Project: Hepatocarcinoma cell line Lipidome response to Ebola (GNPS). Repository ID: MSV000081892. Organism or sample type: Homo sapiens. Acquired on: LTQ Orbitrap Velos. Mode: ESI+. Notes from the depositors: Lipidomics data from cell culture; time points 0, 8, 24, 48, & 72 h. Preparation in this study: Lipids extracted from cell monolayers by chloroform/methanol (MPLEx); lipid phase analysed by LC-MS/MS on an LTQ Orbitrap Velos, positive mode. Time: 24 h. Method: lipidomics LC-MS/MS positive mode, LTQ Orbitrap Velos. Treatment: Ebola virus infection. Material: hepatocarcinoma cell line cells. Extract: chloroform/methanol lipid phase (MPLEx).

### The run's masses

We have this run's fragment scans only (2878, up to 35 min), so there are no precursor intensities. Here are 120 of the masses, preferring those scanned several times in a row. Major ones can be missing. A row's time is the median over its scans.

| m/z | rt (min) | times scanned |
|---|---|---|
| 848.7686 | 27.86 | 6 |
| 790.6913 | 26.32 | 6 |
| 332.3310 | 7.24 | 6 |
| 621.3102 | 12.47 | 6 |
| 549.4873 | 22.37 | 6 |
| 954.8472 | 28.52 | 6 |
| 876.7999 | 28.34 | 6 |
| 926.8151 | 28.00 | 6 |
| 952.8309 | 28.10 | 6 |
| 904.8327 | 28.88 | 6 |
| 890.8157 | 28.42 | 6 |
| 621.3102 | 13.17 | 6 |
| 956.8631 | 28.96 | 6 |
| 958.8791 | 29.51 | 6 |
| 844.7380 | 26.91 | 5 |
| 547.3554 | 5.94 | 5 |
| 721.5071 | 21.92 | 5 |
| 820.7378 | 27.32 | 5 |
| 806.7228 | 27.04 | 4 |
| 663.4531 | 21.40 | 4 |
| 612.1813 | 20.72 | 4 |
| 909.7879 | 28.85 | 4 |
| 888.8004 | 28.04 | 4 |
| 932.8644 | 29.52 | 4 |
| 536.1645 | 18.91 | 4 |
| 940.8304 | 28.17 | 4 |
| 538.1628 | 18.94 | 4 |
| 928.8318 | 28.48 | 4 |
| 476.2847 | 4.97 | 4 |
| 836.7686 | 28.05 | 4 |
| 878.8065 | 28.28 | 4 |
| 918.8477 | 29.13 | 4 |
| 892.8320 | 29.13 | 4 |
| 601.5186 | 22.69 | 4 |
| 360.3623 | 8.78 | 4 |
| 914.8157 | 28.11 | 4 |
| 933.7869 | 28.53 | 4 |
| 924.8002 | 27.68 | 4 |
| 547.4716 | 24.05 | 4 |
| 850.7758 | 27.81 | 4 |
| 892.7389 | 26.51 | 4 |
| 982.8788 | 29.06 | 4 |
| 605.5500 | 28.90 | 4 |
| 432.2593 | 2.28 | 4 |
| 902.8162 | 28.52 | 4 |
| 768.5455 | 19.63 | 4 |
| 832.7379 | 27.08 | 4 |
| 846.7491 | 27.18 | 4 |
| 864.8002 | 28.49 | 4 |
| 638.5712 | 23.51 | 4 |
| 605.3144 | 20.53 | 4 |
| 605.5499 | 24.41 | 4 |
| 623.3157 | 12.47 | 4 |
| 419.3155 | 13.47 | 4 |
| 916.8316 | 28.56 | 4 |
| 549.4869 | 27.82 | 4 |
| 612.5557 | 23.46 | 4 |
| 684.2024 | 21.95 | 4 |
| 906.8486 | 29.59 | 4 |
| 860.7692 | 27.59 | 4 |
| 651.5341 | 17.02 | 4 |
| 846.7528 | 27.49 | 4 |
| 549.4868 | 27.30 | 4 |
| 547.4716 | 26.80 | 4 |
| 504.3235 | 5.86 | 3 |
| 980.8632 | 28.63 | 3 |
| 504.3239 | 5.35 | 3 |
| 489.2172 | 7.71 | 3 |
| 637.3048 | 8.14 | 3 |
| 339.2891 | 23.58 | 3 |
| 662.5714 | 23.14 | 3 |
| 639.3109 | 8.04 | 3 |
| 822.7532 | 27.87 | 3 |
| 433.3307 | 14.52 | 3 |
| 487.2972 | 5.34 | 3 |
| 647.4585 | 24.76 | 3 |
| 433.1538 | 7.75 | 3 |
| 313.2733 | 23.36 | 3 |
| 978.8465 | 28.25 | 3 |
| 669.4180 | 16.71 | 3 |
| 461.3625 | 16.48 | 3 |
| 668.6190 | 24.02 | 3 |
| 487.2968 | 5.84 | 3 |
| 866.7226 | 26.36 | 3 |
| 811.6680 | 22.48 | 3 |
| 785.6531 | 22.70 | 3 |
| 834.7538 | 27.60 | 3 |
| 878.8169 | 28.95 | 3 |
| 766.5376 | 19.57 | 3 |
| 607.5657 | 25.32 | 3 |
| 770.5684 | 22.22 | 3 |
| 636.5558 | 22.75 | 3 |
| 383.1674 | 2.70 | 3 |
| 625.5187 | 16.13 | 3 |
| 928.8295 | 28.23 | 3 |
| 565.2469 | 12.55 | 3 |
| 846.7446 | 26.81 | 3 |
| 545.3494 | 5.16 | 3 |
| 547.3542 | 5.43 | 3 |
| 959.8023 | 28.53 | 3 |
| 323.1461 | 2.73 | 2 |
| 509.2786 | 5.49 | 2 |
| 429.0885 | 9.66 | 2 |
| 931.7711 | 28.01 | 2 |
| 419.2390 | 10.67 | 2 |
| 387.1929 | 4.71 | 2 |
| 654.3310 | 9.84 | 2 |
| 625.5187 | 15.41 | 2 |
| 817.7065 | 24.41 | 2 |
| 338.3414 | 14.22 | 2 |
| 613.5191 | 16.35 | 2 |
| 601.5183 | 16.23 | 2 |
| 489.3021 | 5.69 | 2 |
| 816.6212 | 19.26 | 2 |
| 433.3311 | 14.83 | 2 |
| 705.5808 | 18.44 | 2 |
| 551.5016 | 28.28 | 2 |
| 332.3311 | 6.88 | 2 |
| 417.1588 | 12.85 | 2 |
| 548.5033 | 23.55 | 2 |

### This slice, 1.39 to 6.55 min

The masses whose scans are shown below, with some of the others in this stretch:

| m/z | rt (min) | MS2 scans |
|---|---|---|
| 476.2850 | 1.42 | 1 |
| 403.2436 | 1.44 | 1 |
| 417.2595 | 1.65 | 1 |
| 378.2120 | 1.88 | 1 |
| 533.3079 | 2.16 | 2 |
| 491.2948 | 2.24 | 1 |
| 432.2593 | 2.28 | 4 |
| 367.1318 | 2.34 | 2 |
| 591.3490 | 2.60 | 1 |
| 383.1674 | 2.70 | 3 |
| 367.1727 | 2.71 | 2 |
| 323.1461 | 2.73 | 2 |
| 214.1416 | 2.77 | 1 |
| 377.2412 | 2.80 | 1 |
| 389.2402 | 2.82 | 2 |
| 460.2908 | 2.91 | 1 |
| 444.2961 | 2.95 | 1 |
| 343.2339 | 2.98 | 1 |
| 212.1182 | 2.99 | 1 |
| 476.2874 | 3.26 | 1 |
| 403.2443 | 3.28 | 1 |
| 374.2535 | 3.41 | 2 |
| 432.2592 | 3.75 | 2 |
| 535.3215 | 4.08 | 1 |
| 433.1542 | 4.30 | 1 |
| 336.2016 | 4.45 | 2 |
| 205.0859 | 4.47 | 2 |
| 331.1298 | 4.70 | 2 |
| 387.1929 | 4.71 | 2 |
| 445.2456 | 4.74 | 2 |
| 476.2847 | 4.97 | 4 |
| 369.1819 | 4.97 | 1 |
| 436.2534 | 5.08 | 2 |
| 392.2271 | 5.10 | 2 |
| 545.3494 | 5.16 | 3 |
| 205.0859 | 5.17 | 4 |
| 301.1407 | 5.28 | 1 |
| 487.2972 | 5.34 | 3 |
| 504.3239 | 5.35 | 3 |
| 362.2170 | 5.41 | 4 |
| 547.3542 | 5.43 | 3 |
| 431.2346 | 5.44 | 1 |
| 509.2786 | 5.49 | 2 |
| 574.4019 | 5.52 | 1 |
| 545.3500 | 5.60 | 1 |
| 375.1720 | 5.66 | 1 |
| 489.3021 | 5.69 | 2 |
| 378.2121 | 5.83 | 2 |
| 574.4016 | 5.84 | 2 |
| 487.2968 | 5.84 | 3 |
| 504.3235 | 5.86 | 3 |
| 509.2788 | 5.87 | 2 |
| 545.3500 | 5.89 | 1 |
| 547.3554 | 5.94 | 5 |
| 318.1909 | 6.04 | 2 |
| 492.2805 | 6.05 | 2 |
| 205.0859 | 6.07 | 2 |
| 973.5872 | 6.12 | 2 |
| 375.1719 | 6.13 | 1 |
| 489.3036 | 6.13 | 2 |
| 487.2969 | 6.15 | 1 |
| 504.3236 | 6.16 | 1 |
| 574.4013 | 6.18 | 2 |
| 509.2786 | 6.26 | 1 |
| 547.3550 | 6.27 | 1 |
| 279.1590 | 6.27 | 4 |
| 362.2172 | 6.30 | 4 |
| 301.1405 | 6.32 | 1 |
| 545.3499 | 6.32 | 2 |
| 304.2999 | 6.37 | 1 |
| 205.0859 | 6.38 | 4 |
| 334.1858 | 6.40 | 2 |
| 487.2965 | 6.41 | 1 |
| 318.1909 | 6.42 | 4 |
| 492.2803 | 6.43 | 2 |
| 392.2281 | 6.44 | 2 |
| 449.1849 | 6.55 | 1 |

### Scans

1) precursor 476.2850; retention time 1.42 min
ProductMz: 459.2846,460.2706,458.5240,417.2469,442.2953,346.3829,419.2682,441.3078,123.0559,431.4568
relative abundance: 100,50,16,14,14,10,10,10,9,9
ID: Small ions: 123.0559 C6H7N2O+.

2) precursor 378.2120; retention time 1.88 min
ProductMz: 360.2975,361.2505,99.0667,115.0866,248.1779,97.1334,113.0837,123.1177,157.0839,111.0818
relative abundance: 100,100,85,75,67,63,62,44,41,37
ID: Small ions: 115.0866 C5H11N2O+, 99.0667 C3H7N4+.

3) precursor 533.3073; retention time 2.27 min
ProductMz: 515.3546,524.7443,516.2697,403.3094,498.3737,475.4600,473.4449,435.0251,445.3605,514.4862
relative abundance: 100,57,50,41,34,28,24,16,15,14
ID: Best ion formula, uncertain: C28H46NaO8+. This scan alone may not settle the call. Much of the strong signal is not assigned to this ion.

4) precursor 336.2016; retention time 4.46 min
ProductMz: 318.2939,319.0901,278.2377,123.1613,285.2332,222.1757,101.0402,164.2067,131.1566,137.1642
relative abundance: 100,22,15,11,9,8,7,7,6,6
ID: Best ion formula, uncertain: C15H30NO7+. Another ion of the same compound would help confirm this. Much of the strong signal is not assigned to this ion.

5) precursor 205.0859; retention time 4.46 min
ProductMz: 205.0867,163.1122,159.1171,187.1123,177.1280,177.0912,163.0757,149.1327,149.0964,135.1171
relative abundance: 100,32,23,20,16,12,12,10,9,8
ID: Best ion formula, uncertain: C12H13O3+. This spectrum alone may not be enough to confirm it.

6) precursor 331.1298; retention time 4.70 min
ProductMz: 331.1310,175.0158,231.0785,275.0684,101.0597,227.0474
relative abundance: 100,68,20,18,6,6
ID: Best ion formula, uncertain: C15H24O6P+.
Fragment ions:
- 331.1310 C15H24O6P+ precursor
- 275.0684 C11H16O6P+ (loss of C4H8)
- 231.0785 C10H16O4P+ (loss of C5H8O2)
- 227.0474 C10H12O4P+ (loss of C5H12O2)
- 175.0158 C6H8O4P+ (loss of C9H16O2)
- 101.0597 C5H9O2+
Structure candidates for C15H23O6P [M+H]+, most likely first:
- CCCCOP(=O)(OCC1(CO)COC1)Oc1ccccc1 (in silico) (0.15)
- something else (0.85)

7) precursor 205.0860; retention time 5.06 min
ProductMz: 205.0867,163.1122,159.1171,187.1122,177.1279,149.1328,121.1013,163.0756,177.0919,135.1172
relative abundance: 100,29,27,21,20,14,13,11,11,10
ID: Best ion formula, uncertain: C12H13O3+. This scan alone may not settle the call.

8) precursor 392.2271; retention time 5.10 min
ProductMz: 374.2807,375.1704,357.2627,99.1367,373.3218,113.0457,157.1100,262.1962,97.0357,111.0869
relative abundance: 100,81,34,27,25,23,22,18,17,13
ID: Best ion formula, uncertain: C18H34NO8+. This scan alone may not settle the call. Much of the strong signal is not assigned to this ion.

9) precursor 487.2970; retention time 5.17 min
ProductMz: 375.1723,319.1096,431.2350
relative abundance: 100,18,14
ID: Tentatively CC(C)(C)c1cc2c(c(C(C)(C)C)c1)OP(=O)(O)Oc1c(cc(C(C)(C)C)cc1C(C)(C)C)C2 (C29H43O4P, [M+H]+). Likely class: Organic phosphoric acids and derivatives.
Fragment ions:
- 431.2350 C25H36O4P+ (loss of C4H8)
- 375.1723 C21H28O4P+ (loss of C8H16)
- 319.1096 C17H20O4P+ (loss of C12H24)
Structure candidates for C29H43O4P [M+H]+, most likely first:
- CC(C)(C)c1cc2c(c(C(C)(C)C)c1)OP(=O)(O)Oc1c(cc(C(C)(C)C)cc1C(C)(C)C)C2 (0.54)
- CC(C)(C)c1ccc2c(C(C)(C)C)c1Cc1c(C(C)(C)C)ccc(c1C(C)(C)C)OP(=O)(O)O2 (0.04)
- COP1(=O)Oc2c(cc(C(C)(C)C)cc2C(C)(C)C)-c2cc(C(C)(C)C)cc(C(C)(C)C)c2O1 (0.04)
- CC(C)(C)c1cc2c(c(C(C)(C)C)c1)Cc1c(cc(C(C)(C)C)cc1C(C)(C)C)OP(=O)(O)O2 (0.04)
- something else (0.34)

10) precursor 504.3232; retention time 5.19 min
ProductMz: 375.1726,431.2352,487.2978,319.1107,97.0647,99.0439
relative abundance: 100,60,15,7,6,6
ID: Comes out with scan 9, and together they fit one molecule, C29H43O4P, as [M+H]+ there and [M+NH4]+ here. The ion is then C29H47NO4P+.
Fragment ions:
- 487.2978 C29H44O4P+ (loss of NH3)
- 431.2352 C25H36O4P+ (loss of C4H11N)
- 375.1726 C21H28O4P+ (loss of C8H19N)
- 319.1107 C17H20O4P+ (loss of C12H27N)
- 97.0647 C6H9O+
Structure candidates for C29H43O4P [M+NH4]+, most likely first:
- CC(C)(C)c1cc2c(c(C(C)(C)C)c1)OP(=O)(O)Oc1c(cc(C(C)(C)C)cc1C(C)(C)C)C2 (0.47)
- something else (0.53)

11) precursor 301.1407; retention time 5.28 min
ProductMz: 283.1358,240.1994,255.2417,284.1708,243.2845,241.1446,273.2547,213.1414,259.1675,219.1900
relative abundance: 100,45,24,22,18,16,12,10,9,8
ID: Best ion formula, uncertain: C16H22NaO4+. Much of the strong signal is not assigned to this ion.

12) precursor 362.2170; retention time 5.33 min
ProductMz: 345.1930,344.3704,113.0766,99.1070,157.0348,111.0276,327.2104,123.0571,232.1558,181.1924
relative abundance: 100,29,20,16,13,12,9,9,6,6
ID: Ion formula C17H32NO7+; adduct and structure open. This scan alone may not settle the call.

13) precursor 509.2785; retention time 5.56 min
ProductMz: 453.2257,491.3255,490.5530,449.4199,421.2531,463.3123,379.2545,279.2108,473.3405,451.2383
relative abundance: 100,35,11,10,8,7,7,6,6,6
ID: Ion formula C29H43NaO4P+; adduct and structure open. Another ion of the same compound would help confirm this.

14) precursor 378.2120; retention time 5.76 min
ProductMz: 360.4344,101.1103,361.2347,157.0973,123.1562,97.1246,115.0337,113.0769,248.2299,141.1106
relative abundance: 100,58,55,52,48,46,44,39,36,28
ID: Small ions: 157.0973 C7H13N2O2+.

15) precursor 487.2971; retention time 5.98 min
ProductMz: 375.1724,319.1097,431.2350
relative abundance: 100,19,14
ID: Tentatively CC(C)(C)c1cc2c(c(C(C)(C)C)c1)OP(=O)(O)Oc1c(cc(C(C)(C)C)cc1C(C)(C)C)C2 (C29H43O4P, [M+H]+).
Fragment ions:
- 431.2350 C25H36O4P+ (loss of C4H8)
- 375.1724 C21H28O4P+ (loss of C8H16)
- 319.1097 C17H20O4P+ (loss of C12H24)
Structure candidates for C29H43O4P [M+H]+, most likely first:
- CC(C)(C)c1cc2c(c(C(C)(C)C)c1)OP(=O)(O)Oc1c(cc(C(C)(C)C)cc1C(C)(C)C)C2 (0.54)
- CC(C)(C)c1ccc2c(C(C)(C)C)c1Cc1c(C(C)(C)C)ccc(c1C(C)(C)C)OP(=O)(O)O2 (0.04)
- COP1(=O)Oc2c(cc(C(C)(C)C)cc2C(C)(C)C)-c2cc(C(C)(C)C)cc(C(C)(C)C)c2O1 (0.04)
- CC(C)(C)c1cc2c(c(C(C)(C)C)c1)Cc1c(cc(C(C)(C)C)cc1C(C)(C)C)OP(=O)(O)O2 (0.04)
- something else (0.34)

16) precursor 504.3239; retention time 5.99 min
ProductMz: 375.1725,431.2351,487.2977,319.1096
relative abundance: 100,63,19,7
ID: Comes out with scan 15, and together they fit one molecule, C29H43O4P, as [M+H]+ there and [M+NH4]+ here. The ion is then C29H47NO4P+.
Fragment ions:
- 487.2977 C29H44O4P+ (loss of NH3)
- 431.2351 C25H36O4P+ (loss of C4H11N)
- 375.1725 C21H28O4P+ (loss of C8H19N)
- 319.1096 C17H20O4P+ (loss of C12H27N)
Structure candidates for C29H43O4P [M+NH4]+, most likely first:
- CC(C)(C)c1cc2c(c(C(C)(C)C)c1)OP(=O)(O)Oc1c(cc(C(C)(C)C)cc1C(C)(C)C)C2 (0.47)
- something else (0.53)

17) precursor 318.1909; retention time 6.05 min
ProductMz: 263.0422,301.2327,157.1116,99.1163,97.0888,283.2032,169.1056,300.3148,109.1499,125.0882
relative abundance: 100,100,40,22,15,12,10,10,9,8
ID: Ion formula C15H28NO6+; adduct and structure open. This scan alone may not settle the call. Much of the strong signal is not assigned to this ion.

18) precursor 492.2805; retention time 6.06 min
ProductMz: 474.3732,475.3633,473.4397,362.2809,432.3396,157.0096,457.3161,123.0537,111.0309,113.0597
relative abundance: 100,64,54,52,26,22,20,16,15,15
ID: Small ions: 113.0597 C6H9O2+.

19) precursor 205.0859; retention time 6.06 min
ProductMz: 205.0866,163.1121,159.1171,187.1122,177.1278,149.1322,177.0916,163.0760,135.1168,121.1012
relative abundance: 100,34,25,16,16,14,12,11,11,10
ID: Best ion formula, uncertain: C12H13O3+. May be an in-source fragment.

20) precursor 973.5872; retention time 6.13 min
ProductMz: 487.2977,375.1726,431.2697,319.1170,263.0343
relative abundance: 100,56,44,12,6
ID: Best ion formula, uncertain: C58H87O8P2+. This scan alone may not settle the call.
Fragment ions:
- 487.2977 C29H44O4P+
- 375.1726 C21H28O4P+

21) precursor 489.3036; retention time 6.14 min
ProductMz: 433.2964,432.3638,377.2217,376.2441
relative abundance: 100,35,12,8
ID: Best ion formula, uncertain: C29H44O4P+. The selected precursor is its M+2 isotope peak.

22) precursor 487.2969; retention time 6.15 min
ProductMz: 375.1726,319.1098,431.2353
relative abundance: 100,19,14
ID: Tentatively CC(C)(C)c1cc2c(c(C(C)(C)C)c1)OP(=O)(O)Oc1c(cc(C(C)(C)C)cc1C(C)(C)C)C2 (C29H43O4P, [M+H]+). Likely class: Organic phosphoric acids and derivatives.
Fragment ions:
- 431.2353 C25H36O4P+ (loss of C4H8)
- 375.1726 C21H28O4P+ (loss of C8H16)
- 319.1098 C17H20O4P+ (loss of C12H24)
Structure candidates for C29H43O4P [M+H]+, most likely first:
- CC(C)(C)c1cc2c(c(C(C)(C)C)c1)OP(=O)(O)Oc1c(cc(C(C)(C)C)cc1C(C)(C)C)C2 (0.54)
- CC(C)(C)c1ccc2c(C(C)(C)C)c1Cc1c(C(C)(C)C)ccc(c1C(C)(C)C)OP(=O)(O)O2 (0.04)
- COP1(=O)Oc2c(cc(C(C)(C)C)cc2C(C)(C)C)-c2cc(C(C)(C)C)cc(C(C)(C)C)c2O1 (0.04)
- CC(C)(C)c1cc2c(c(C(C)(C)C)c1)Cc1c(cc(C(C)(C)C)cc1C(C)(C)C)OP(=O)(O)O2 (0.04)
- something else (0.34)

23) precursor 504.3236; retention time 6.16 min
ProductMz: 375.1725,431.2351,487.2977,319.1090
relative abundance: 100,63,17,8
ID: Appears at about the same time as scan 22, and the two masses fit one molecule, C29H43O4P, as [M+H]+ there and [M+NH4]+ here. That would make the ion C29H47NO4P+.
Fragment ions:
- 487.2977 C29H44O4P+ (loss of NH3)
- 431.2351 C25H36O4P+ (loss of C4H11N)
- 375.1725 C21H28O4P+ (loss of C8H19N)
- 319.1090 C17H20O4P+ (loss of C12H27N)
Structure candidates for C29H43O4P [M+NH4]+, most likely first:
- CC(C)(C)c1cc2c(c(C(C)(C)C)c1)OP(=O)(O)Oc1c(cc(C(C)(C)C)cc1C(C)(C)C)C2 (0.47)
- something else (0.53)

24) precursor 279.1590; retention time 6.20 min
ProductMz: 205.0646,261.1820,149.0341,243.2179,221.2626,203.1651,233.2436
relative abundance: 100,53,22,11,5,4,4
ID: Ion formula C16H23O4+; adduct and structure open. This scan alone may not settle the call. Much of the strong signal is not assigned to this ion.

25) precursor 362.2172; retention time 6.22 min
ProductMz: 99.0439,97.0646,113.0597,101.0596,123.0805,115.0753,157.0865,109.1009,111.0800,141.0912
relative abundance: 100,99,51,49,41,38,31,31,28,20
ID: Ion C17H32NO7+, likely [M+NH4]+ of C17H28O7; structure open.
Fragment ions:
- 157.0865 C8H13O3+
- 141.0912 C8H13O2+
- 123.0805 C8H11O+
- 115.0753 C6H11O2+
- 113.0597 C6H9O2+
- 111.0800 C7H11O+
- 109.1009 C8H13+
- 101.0596 C5H9O2+
- 99.0439 C5H7O2+
- 97.0646 C6H9O+

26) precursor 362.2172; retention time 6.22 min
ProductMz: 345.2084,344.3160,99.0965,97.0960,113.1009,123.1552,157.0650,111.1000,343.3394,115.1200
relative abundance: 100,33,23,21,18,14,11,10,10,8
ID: Ion formula C17H32NO7+; adduct and structure open. This scan alone may not settle the call. Much of the strong signal is not assigned to this ion.

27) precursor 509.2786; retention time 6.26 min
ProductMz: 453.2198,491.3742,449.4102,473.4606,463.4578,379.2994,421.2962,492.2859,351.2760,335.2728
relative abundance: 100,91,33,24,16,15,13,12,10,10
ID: Ion formula C29H43NaO4P+; adduct and structure open. Another ion of the same compound would help confirm this.

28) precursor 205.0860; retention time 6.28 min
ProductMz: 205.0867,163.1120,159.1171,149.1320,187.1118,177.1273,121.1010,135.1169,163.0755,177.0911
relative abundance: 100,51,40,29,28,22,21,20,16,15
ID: Best ion formula, uncertain: C12H13O3+. This scan alone may not settle the call.

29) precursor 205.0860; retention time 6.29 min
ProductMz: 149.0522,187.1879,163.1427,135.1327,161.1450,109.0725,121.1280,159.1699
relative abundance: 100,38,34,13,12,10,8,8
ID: Likely siloxane background ion.

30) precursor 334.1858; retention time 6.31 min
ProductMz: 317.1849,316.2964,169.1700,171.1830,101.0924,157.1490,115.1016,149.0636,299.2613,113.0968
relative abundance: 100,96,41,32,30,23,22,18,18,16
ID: Small ions: 169.1700 C10H21N2+, 113.0968 C7H13O+.

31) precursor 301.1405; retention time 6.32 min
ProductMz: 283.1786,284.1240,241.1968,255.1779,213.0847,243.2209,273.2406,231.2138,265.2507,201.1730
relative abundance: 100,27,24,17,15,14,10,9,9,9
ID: Best ion formula, uncertain: C16H22NaO4+. Much of the strong signal is not assigned to this ion.

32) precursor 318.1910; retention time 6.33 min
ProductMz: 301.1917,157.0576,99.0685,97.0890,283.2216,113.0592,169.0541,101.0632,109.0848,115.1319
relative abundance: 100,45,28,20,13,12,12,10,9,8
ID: Ion formula C15H28NO6+; adduct and structure open. This scan alone may not settle the call. Much of the strong signal is not assigned to this ion.

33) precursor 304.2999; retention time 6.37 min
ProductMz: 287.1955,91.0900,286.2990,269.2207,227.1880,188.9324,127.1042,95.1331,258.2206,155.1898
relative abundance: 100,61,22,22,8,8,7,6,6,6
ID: Best ion formula, uncertain: C21H38N+. This scan alone may not settle the call. Much of the strong signal is not assigned to this ion.

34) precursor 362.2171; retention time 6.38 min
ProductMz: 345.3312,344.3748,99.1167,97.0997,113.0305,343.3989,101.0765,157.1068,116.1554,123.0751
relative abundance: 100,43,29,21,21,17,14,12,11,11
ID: Ion formula C17H32NO7+; adduct and structure open. This scan alone may not settle the call. Much of the strong signal is not assigned to this ion.

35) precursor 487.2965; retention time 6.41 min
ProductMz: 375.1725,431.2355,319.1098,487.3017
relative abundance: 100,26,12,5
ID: Tentatively CC(C)(C)c1cc2c(c(C(C)(C)C)c1)OP(=O)(O)Oc1c(cc(C(C)(C)C)cc1C(C)(C)C)C2 (C29H43O4P, [M+H]+).
Fragment ions:
- 487.3017 C29H44O4P+ precursor
- 431.2355 C25H36O4P+ (loss of C4H8)
- 375.1725 C21H28O4P+ (loss of C8H16)
- 319.1098 C17H20O4P+ (loss of C12H24)
Structure candidates for C29H43O4P [M+H]+, most likely first:
- CC(C)(C)c1cc2c(c(C(C)(C)C)c1)OP(=O)(O)Oc1c(cc(C(C)(C)C)cc1C(C)(C)C)C2 (0.52)
- CC(C)(C)c1ccc2c(C(C)(C)C)c1Cc1c(C(C)(C)C)ccc(c1C(C)(C)C)OP(=O)(O)O2 (0.04)
- COP1(=O)Oc2c(cc(C(C)(C)C)cc2C(C)(C)C)-c2cc(C(C)(C)C)cc(C(C)(C)C)c2O1 (0.04)
- CC(C)(C)c1cc2c(c(C(C)(C)C)c1)Cc1c(cc(C(C)(C)C)cc1C(C)(C)C)OP(=O)(O)O2 (0.04)
- something else (0.36)

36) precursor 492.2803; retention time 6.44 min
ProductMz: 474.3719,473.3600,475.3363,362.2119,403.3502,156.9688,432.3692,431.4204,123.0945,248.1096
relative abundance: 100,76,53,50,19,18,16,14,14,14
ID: Ion formula C23H42NO10+; adduct and structure open. This scan alone may not settle the call. Much of the strong signal is not assigned to this ion.

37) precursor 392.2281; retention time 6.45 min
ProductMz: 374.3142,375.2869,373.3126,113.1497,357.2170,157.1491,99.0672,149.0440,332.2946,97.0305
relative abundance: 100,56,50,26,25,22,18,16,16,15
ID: Best ion formula, uncertain: C18H34NO8+. This scan alone may not settle the call. Much of the strong signal is not assigned to this ion.

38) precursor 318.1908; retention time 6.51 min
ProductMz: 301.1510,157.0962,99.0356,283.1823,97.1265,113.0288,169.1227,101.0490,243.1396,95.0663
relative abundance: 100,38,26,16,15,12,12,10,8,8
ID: Ion formula C15H28NO6+; adduct and structure open. This scan alone may not settle the call. Much of the strong signal is not assigned to this ion.

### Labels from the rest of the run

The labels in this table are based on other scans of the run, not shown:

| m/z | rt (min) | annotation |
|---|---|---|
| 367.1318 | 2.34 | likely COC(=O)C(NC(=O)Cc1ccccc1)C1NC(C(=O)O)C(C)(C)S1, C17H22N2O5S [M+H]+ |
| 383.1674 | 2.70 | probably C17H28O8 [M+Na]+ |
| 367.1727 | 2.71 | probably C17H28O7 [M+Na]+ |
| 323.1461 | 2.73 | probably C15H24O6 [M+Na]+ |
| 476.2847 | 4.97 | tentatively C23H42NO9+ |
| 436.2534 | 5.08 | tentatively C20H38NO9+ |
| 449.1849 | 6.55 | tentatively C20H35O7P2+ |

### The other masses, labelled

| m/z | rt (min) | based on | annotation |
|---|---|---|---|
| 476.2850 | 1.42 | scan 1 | not assigned |
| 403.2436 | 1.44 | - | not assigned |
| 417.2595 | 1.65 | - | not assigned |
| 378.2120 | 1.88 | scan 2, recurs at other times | not assigned (perhaps background, or a peak's tail) |
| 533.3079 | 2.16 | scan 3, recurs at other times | tentatively C28H46NaO8+ (the spectrum may be mixed) (perhaps background, or a peak's tail) |
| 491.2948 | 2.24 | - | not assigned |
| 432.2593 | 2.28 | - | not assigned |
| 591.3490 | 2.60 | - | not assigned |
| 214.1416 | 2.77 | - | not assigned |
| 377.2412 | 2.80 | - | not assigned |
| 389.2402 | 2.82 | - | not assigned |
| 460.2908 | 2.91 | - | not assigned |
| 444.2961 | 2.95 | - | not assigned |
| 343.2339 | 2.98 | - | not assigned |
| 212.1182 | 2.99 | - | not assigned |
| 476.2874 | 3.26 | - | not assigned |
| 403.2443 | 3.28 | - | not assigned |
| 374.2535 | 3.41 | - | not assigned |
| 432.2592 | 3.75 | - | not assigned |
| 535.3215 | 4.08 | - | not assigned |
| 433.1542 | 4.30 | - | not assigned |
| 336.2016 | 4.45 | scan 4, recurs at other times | tentatively C15H30NO7+ (the spectrum may be mixed) (perhaps background, or a peak's tail) |
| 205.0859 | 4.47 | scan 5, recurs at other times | tentatively C12H13O3+ (perhaps background, or a peak's tail) |
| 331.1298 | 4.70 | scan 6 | tentatively C15H24O6P+ |
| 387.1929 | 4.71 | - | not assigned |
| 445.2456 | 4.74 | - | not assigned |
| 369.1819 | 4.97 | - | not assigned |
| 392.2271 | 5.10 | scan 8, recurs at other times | tentatively C18H34NO8+ (the spectrum may be mixed) (perhaps background, or a peak's tail) |
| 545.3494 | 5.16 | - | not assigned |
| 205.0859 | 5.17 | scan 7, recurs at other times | tentatively C12H13O3+ (perhaps background, or a peak's tail) |
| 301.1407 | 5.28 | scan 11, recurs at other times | tentatively C16H22NaO4+ (the spectrum may be mixed) (perhaps background, or a peak's tail) |
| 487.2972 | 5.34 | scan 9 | tentatively CC(C)(C)c1cc2c(c(C(C)(C)C)c1)OP(=O)(O)Oc1c(cc(C(C)(C)C)cc1C(C)(C)C)C2, C29H43O4P [M+H]+, usually a lab contaminant |
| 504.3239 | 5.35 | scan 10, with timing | probably [M+NH4]+ of the molecule that gives 487.2972 (C29H43O4P), usually a lab contaminant |
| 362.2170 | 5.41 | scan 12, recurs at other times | probably C17H32NO7+ (perhaps background, or a peak's tail) |
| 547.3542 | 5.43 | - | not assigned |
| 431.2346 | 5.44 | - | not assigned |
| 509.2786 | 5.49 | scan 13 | probably C29H43NaO4P+ |
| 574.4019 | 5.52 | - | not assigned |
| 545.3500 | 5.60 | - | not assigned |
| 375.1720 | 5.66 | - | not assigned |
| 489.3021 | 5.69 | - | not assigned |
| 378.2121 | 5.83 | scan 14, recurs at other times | not assigned (perhaps background, or a peak's tail) |
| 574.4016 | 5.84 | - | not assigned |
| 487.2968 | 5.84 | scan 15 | tentatively CC(C)(C)c1cc2c(c(C(C)(C)C)c1)OP(=O)(O)Oc1c(cc(C(C)(C)C)cc1C(C)(C)C)C2, C29H43O4P [M+H]+, usually a lab contaminant |
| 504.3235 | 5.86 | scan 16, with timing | probably [M+NH4]+ of the molecule that gives 487.2968 (C29H43O4P), usually a lab contaminant |
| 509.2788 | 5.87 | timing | probably [M+Na]+ of the molecule that gives 487.2968 (C29H43O4P), usually a lab contaminant |
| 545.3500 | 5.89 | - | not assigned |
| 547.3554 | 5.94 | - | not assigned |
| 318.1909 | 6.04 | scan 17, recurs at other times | probably C15H28NO6+ (the spectrum may be mixed) (perhaps background, or a peak's tail) |
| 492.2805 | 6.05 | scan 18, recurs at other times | not assigned (perhaps background, or a peak's tail) |
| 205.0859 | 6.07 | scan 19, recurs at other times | tentatively C12H13O3+ (perhaps background, or a peak's tail) |
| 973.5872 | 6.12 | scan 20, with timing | probably [2M+H]+ of the molecule that gives 487.2969 (C29H43O4P), usually a lab contaminant |
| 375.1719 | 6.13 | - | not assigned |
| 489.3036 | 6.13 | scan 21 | perhaps an isotope peak of C29H44O4P+ |
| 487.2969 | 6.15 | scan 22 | tentatively CC(C)(C)c1cc2c(c(C(C)(C)C)c1)OP(=O)(O)Oc1c(cc(C(C)(C)C)cc1C(C)(C)C)C2, C29H43O4P [M+H]+, usually a lab contaminant |
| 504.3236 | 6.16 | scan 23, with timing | probably [M+NH4]+ of the molecule that gives 487.2969 (C29H43O4P), usually a lab contaminant |
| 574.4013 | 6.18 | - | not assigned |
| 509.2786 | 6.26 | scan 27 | probably C29H43NaO4P+ |
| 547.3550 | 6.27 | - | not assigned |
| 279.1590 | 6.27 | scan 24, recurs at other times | probably C16H23O4+ (the spectrum may be mixed) (perhaps background, or a peak's tail) |
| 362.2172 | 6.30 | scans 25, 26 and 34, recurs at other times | probably C17H28O7 [M+NH4]+ (perhaps background, or a peak's tail) |
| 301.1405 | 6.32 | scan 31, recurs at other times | tentatively C16H22NaO4+ (the spectrum may be mixed) (perhaps background, or a peak's tail) |
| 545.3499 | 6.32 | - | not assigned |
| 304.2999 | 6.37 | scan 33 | tentatively C21H38N+ (the spectrum may be mixed) |
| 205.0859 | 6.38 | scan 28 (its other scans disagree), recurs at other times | tentatively C12H13O3+ (perhaps background, or a peak's tail) |
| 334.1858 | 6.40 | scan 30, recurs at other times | not assigned (perhaps background, or a peak's tail) |
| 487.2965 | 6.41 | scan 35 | tentatively CC(C)(C)c1cc2c(c(C(C)(C)C)c1)OP(=O)(O)Oc1c(cc(C(C)(C)C)cc1C(C)(C)C)C2, C29H43O4P [M+H]+, usually a lab contaminant |
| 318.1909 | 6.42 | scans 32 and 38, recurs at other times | probably C15H28NO6+ (the spectrum may be mixed) (perhaps background, or a peak's tail) |
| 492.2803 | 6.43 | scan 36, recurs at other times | probably C23H42NO10+ (the spectrum may be mixed) (perhaps background, or a peak's tail) |
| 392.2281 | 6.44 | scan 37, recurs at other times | tentatively C18H34NO8+ (the spectrum may be mixed) (perhaps background, or a peak's tail) |

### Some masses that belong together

- At 5.34 min, 2 masses probably come from one molecule, tentatively CC(C)(C)c1cc2c(c(C(C)(C)C)c1)OP(=O)(O)Oc1c(cc(C(C)(C)C)cc1C(C)(C)C)C2 (C29H43O4P), usually a lab contaminant: 487.2972 [M+H]+ and 504.3239 [M+NH4]+.
- At 5.84 min, 3 masses probably come from one molecule, tentatively CC(C)(C)c1cc2c(c(C(C)(C)C)c1)OP(=O)(O)Oc1c(cc(C(C)(C)C)cc1C(C)(C)C)C2 (C29H43O4P), usually a lab contaminant: 487.2968 [M+H]+, 509.2788 [M+Na]+ and 504.3235 [M+NH4]+.
- At 6.15 min, 3 masses probably come from one molecule, tentatively CC(C)(C)c1cc2c(c(C(C)(C)C)c1)OP(=O)(O)Oc1c(cc(C(C)(C)C)cc1C(C)(C)C)C2 (C29H43O4P), usually a lab contaminant: 487.2969 [M+H]+, 504.3236 [M+NH4]+ and 973.5872 [2M+H]+.